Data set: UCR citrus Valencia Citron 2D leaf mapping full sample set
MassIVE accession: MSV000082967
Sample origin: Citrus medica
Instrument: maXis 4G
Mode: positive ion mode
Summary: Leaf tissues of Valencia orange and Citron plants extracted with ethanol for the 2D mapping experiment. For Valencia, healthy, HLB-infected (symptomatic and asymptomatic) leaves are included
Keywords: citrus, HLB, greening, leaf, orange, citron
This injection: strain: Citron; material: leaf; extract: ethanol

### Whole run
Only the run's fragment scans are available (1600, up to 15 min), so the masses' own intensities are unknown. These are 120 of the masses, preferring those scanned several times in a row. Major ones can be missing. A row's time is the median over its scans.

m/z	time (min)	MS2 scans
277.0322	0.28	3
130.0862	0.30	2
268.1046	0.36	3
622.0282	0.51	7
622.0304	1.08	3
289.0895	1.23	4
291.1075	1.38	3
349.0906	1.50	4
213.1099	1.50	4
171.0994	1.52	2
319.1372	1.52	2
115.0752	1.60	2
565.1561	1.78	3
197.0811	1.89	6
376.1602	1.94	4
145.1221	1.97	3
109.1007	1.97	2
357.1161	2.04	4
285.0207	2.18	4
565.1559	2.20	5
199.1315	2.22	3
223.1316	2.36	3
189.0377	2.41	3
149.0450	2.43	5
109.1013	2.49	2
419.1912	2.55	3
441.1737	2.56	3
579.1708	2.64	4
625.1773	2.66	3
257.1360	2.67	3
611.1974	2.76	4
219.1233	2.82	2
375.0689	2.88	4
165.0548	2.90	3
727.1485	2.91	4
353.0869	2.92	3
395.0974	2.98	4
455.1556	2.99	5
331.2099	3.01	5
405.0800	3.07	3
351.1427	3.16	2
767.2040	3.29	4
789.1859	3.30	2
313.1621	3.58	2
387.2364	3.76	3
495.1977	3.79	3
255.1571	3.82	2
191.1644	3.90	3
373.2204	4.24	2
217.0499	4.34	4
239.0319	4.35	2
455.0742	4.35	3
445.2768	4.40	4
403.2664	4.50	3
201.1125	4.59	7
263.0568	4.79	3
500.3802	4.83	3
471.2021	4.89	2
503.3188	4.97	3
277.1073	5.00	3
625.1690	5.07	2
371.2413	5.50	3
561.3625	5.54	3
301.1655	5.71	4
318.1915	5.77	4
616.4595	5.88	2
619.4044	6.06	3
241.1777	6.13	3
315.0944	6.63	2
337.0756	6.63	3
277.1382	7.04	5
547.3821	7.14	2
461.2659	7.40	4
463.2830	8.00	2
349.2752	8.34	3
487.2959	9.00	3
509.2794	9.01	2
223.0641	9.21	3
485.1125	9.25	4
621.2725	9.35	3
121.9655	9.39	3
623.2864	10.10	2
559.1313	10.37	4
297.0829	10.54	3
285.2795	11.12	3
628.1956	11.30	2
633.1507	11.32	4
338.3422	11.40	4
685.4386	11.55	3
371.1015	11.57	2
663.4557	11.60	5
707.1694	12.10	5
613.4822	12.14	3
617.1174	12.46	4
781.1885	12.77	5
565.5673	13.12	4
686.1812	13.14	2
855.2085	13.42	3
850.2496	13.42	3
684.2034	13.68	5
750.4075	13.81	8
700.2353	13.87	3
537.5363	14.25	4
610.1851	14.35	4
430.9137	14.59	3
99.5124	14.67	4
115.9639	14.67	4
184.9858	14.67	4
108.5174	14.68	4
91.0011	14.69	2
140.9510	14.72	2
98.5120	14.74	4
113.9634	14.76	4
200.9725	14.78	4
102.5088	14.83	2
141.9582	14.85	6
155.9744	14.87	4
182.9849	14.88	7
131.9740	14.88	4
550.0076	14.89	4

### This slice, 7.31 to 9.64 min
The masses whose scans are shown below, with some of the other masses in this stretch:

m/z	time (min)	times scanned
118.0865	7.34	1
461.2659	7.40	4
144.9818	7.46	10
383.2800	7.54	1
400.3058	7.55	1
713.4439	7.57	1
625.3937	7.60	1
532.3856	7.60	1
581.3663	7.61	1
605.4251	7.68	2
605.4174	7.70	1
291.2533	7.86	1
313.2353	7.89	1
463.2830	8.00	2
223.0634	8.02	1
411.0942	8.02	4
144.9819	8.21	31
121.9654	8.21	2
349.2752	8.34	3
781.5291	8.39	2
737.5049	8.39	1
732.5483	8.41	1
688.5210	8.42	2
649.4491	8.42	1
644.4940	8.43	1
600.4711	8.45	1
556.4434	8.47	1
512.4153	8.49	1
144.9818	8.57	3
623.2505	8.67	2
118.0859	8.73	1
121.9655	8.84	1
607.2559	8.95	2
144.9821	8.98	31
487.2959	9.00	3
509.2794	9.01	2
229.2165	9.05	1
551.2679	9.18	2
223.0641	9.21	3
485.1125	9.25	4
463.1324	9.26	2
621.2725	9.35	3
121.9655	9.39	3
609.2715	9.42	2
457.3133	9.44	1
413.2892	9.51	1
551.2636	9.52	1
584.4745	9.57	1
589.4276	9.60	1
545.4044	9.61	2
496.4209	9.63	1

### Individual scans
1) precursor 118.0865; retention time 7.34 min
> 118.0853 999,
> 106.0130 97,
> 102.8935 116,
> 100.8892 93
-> Best ion formula, uncertain: C5H12NO2+.

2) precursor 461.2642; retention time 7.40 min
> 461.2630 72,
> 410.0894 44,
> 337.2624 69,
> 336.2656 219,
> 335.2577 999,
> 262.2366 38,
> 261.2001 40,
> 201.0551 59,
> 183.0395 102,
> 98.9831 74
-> Tentatively CCC=CCC=CCC=CCCCCCCCC(=O)OCC(O)COP(=O)(O)OCC or a related isomer (C23H41O7P, [M+H]+). Class: Glycerophospholipids.
Peaks:
98.9831 = H4O4P+
201.0551 = C12H9O3+
335.2577 = C21H35O3+ (loss of C2H7O4P)
461.2630 = C23H42O7P+ (precursor)

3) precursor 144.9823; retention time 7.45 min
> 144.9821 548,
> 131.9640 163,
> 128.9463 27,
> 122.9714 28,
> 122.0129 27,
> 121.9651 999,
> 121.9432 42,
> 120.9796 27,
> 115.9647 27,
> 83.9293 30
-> Reads as inorganic or metal-containing ion.

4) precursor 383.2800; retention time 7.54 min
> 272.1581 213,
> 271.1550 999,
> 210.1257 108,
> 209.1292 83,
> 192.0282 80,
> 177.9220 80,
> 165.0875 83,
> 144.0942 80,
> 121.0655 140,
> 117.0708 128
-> Ion C22H39O5+, likely [M+H]+ of C22H38O5; structure open.
Peaks:
117.0708 = C9H9+
121.0655 = C8H9O+
271.1550 = C14H23O5+ (loss of C8H16)

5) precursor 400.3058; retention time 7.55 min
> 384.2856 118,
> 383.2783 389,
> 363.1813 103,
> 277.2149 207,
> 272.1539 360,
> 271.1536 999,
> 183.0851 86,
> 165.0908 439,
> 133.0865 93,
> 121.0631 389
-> Elutes with scan 4, and together they fit one molecule, C22H38O5, as [M+H]+ there and [M+NH4]+ here. So this ion is probably C22H42NO5+.
Peaks:
121.0631 = C8H9O+
165.0908 = C10H13O2+
271.1536 = C14H23O5+ (loss of C8H19N)
383.2783 = C22H39O5+ (loss of NH3)

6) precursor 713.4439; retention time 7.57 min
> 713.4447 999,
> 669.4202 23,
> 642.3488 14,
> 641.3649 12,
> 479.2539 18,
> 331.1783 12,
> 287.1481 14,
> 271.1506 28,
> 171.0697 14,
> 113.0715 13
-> Formula: undetermined. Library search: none.

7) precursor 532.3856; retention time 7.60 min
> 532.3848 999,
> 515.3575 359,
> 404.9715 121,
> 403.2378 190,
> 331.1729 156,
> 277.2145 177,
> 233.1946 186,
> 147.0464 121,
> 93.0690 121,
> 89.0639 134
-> Best ion formula, uncertain: C28H54NO8+. A better scan would help confirm this.

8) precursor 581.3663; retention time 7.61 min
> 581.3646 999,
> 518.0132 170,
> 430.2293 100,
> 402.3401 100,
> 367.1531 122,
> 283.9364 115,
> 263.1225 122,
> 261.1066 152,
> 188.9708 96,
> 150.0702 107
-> Composition C30H54NaO9+; not identified further. This ion alone may not settle the call.

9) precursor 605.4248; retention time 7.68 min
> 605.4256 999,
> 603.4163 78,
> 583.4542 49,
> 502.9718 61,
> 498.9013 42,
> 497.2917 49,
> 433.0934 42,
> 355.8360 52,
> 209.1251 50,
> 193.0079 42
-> Best ion formula, uncertain: C30H62NaO10+. A better scan would help confirm this.

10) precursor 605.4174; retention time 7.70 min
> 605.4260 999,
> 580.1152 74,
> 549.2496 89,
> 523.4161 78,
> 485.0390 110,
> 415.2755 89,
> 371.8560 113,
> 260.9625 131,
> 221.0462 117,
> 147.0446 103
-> Best ion formula, uncertain: C30H62NaO10+. A better scan would help confirm this.

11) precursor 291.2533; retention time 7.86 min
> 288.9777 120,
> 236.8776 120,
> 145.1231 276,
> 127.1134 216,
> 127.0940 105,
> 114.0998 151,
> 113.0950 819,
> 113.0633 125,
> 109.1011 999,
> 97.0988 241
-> Best ion formula, uncertain: C16H35O4+.
Peaks:
109.1011 = C8H13+
113.0950 = C7H13O+
145.1231 = C8H17O2+ (loss of C8H18O2)
Possible structures for C16H34O4 [M+H]+ (probability):
Luperox 101, CC(C)(C)OOC(C)(C)CCC(C)(C)OOC(C)(C)C (0.36)
2,2,4,7,7,8-hexamethyldecane-1,4,6,9-tetrol, CC(O)C(C)C(C)(C)C(O)CC(C)(O)CC(C)(C)CO (0.03)
1,8-dihydroperoxy-2,2,3,3,6,6,7,7-octamethyloctane, CC(C)(CCC(C)(C)C(C)(C)COO)C(C)(C)COO (0.03)
other (0.58)

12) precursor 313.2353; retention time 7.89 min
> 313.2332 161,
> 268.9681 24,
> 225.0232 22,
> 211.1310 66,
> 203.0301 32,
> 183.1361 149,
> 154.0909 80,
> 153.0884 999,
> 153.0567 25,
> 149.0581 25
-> Best ion formula, uncertain: C18H33O4+. A better scan would help confirm this. Much of the strong signal is not assigned to this ion.

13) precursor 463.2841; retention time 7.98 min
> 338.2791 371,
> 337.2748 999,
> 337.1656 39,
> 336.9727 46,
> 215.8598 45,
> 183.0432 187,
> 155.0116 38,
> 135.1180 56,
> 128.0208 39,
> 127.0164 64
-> Tentatively CCCCCC=CCC=CCCCCCCCC(=O)OCC(O)COP(=O)(O)OCC or a related isomer (C23H43O7P, [M+H]+). A better scan would help confirm this.
Peaks:
183.0432 = C12H7O2+
337.2748 = C21H37O3+ (loss of C2H7O4P)

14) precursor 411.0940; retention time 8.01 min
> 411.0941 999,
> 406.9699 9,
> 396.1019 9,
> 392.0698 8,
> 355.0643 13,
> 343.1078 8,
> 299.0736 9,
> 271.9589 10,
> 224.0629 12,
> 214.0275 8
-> Best ion formula, uncertain: C22H16N2NaO5+. A better scan would help confirm this.

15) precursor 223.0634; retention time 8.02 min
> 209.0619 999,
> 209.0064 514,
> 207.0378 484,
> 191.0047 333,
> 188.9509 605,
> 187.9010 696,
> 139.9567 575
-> Reads as siloxane background ion. A better scan would help confirm this.

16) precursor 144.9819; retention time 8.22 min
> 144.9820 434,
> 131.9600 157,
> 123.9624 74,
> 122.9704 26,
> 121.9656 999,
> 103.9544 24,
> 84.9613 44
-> Reads as inorganic or metal-containing ion.

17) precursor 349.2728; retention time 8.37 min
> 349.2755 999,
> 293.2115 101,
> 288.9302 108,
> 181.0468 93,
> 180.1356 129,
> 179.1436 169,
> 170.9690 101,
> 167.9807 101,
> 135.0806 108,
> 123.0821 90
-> Best ion formula, uncertain: C22H37O3+.

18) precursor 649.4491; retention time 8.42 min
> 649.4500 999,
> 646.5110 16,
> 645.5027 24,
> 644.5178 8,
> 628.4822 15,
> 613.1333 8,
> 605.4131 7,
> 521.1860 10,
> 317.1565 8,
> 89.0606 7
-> Best ion formula, uncertain: C32H66NaO11+. This ion alone may not settle the call.

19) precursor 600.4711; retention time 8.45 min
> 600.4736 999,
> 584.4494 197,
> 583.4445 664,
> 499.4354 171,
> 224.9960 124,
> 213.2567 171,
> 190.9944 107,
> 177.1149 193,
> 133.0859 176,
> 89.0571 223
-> Losses from the precursor: NH3 to 583.4445. Formula: undetermined. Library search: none.

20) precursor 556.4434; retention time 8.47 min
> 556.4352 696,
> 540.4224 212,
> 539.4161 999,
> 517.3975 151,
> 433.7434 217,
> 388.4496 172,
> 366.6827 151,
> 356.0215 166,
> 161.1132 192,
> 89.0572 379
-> Best ion formula, uncertain: C28H62NO9+. A better scan would help confirm this.

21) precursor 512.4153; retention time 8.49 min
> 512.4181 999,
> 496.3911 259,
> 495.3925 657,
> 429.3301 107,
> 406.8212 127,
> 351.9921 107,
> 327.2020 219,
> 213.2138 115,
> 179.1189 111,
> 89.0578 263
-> Composition C26H58NO8+; not identified further. A better scan would help confirm this.

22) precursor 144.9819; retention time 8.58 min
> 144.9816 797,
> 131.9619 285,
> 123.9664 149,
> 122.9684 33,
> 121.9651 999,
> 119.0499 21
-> Reads as inorganic or metal-containing ion.

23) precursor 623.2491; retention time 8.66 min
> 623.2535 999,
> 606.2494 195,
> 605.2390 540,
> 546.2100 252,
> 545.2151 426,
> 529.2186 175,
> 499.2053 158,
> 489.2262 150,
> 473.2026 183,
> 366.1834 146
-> Best ion formula, uncertain: C35H35N4O7+.
Peaks:
366.1834 = C26H24NO+
545.2151 = C33H29N4O4+ (loss of C2H6O3)
605.2390 = C35H33N4O6+ (loss of H2O)
623.2535 = C35H35N4O7+ (precursor)

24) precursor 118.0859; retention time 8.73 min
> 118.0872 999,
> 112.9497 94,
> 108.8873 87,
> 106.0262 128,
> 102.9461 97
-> Composition C5H12NO2+; not identified further.

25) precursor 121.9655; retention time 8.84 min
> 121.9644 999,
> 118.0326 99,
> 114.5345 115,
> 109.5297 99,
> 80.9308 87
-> Reads as inorganic or metal-containing ion. A better scan would help confirm this.

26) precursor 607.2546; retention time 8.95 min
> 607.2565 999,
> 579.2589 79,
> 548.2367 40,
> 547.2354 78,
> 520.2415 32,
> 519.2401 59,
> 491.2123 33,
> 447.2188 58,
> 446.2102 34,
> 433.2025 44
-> Best ion formula, uncertain: C35H35N4O6+.
Peaks:
446.2102 = C31H28NO2+ (loss of C4H7N3O4)
491.2123 = C28H31N2O6+ (loss of C7H4N2)
519.2401 = C32H31N4O3+ (loss of C3H4O3)
547.2354 = C33H31N4O4+ (loss of C2H4O2)
579.2589 = C34H35N4O5+ (loss of CO)
607.2565 = C35H35N4O6+ (precursor)

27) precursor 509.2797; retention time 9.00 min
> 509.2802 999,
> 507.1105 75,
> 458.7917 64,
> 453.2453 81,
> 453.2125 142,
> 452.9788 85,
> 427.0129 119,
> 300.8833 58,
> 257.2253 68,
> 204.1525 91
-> Best ion formula, uncertain: C29H43NaO4P+. This ion alone may not settle the call.

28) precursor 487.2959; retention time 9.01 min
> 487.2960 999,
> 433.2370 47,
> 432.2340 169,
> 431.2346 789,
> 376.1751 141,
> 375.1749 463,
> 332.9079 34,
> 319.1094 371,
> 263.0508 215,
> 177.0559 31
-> Ion C29H44O4P+, likely [M+H]+ of C29H43O4P; structure open. A better scan would help confirm this.
Peaks:
319.1094 = C17H20O4P+ (loss of C12H24)
431.2346 = C25H36O4P+ (loss of C4H8)
487.2960 = C29H44O4P+ (precursor)
Possible structures for C29H43O4P [M+H]+ (probability):
CC(C)(C)c1cc2c(c(C(C)(C)C)c1)OP(=O)(O)Oc1c(cc(C(C)(C)C)cc1C(C)(C)C)C2 (0.33)
other (0.67)

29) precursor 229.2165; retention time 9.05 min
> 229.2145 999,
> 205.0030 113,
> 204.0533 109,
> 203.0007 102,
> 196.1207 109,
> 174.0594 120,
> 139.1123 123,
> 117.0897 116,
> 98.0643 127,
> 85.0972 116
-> Best ion formula, uncertain: C14H29O2+.

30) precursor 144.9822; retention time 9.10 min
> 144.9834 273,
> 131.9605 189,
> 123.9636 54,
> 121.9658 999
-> Reads as inorganic or metal-containing ion.

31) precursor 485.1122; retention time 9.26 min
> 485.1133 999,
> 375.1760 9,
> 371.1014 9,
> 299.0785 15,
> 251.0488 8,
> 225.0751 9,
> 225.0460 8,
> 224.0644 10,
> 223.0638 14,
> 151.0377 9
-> Best ion formula, uncertain: C23H21F3N2NaO3S+. This ion alone may not settle the call.
Peaks:
224.0644 = C10H10F3NNa+
485.1133 = C23H21F3N2NaO3S+ (precursor)

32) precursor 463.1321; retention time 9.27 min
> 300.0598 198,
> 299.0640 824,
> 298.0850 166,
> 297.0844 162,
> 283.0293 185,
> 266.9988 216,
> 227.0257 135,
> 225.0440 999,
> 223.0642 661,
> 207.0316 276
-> Formula: undetermined. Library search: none.

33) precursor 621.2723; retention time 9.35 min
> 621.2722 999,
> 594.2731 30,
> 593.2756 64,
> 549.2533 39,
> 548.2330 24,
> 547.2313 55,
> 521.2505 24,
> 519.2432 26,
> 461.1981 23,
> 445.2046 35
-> Losses from the precursor: CO to 593.2756. Formula: undetermined. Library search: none.

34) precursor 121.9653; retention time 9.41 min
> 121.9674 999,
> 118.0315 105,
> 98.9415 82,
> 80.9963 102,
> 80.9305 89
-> Reads as inorganic or metal-containing ion. A better scan would help confirm this.

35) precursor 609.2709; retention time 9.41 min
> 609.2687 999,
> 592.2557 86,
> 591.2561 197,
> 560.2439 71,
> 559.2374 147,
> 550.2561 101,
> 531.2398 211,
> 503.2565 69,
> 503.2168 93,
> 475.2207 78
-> Best ion formula, uncertain: C35H37N4O6+. Class: Tetrapyrroles and derivatives.
Peaks:
475.2207 = C28H31N2O5+ (loss of C7H6N2O)
531.2398 = C33H31N4O3+ (loss of C2H6O3)
591.2561 = C35H35N4O5+ (loss of H2O)
609.2687 = C35H37N4O6+ (precursor)

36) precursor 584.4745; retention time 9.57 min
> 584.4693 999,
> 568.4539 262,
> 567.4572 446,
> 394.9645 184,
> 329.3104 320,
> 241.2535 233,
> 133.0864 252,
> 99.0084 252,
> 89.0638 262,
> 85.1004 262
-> Best ion formula, uncertain: C30H66NO9+. A better scan would help confirm this.

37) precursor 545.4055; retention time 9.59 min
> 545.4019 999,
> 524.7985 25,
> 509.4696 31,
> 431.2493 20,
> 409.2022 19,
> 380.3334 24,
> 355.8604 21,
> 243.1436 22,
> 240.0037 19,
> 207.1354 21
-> Best ion formula, uncertain: C28H58NaO8+. This ion alone may not settle the call.

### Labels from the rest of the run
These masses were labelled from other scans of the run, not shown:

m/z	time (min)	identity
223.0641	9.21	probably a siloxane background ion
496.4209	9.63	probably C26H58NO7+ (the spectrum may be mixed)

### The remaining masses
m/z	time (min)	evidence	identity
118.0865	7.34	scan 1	tentatively C5H12NO2+
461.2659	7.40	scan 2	tentatively CCC=CCC=CCC=CCCCCCCCC(=O)OCC(O)COP(=O)(O)OCC or an isomer, C23H41O7P [M+H]+
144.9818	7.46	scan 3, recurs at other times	probably an inorganic or metal-containing ion (perhaps background, or a peak's tail)
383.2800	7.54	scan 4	probably C22H38O5 [M+H]+
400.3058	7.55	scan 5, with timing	probably [M+NH4]+ of the molecule that gives 383.2800 (C22H38O5)
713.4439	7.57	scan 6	no label
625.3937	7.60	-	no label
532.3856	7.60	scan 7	tentatively C28H54NO8+
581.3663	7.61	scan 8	probably C30H54NaO9+
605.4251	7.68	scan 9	tentatively C30H62NaO10+
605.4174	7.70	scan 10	tentatively C30H62NaO10+
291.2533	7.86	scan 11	tentatively C16H35O4+
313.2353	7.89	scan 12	tentatively C18H33O4+ (the spectrum may be mixed)
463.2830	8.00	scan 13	tentatively CCCCCC=CCC=CCCCCCCCC(=O)OCC(O)COP(=O)(O)OCC or an isomer, C23H43O7P [M+H]+
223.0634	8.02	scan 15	probably a siloxane background ion
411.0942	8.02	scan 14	tentatively C22H16N2NaO5+
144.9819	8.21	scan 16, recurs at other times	probably an inorganic or metal-containing ion (perhaps background, or a peak's tail)
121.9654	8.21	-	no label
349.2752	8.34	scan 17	tentatively C22H37O3+
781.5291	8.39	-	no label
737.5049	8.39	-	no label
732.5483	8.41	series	likely a PEG-type polymer or detergent, in a series with steps of C2H4O
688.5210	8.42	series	likely a PEG-type polymer or detergent, in a series with steps of C2H4O
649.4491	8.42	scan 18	tentatively C32H66NaO11+
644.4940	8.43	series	likely a PEG-type polymer or detergent, in a series with steps of C2H4O
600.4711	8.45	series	likely a PEG-type polymer or detergent, in a series with steps of C2H4O
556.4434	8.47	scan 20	tentatively C28H62NO9+, in a PEG-type series, so probably a contaminant
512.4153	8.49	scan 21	probably C26H58NO8+, in a PEG-type series, so probably a contaminant
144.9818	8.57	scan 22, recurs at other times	probably an inorganic or metal-containing ion (perhaps background, or a peak's tail)
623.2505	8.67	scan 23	tentatively C35H35N4O7+
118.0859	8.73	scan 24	probably C5H12NO2+
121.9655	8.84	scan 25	probably an inorganic or metal-containing ion
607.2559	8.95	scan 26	tentatively C35H35N4O6+
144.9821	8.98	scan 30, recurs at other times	probably an inorganic or metal-containing ion (perhaps background, or a peak's tail)
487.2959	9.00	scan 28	probably C29H43O4P [M+H]+
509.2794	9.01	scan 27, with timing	probably [M+Na]+ of the molecule that gives 487.2959 (C29H43O4P)
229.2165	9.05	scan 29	tentatively C14H29O2+
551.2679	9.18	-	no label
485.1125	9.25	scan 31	tentatively C23H21F3N2NaO3S+
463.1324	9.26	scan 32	no label
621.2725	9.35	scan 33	no label
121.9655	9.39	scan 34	probably an inorganic or metal-containing ion
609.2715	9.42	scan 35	tentatively C35H37N4O6+
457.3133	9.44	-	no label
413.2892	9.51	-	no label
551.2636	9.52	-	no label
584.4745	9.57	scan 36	tentatively C30H66NO9+
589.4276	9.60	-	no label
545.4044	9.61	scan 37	tentatively C28H58NaO8+

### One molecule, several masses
- At 7.54 min, 2 masses probably come from one molecule, C22H38O5: 383.2800 [M+H]+ and 400.3058 [M+NH4]+.
- At 9.00 min, 2 masses probably come from one molecule, C29H43O4P: 487.2959 [M+H]+ and 509.2794 [M+Na]+.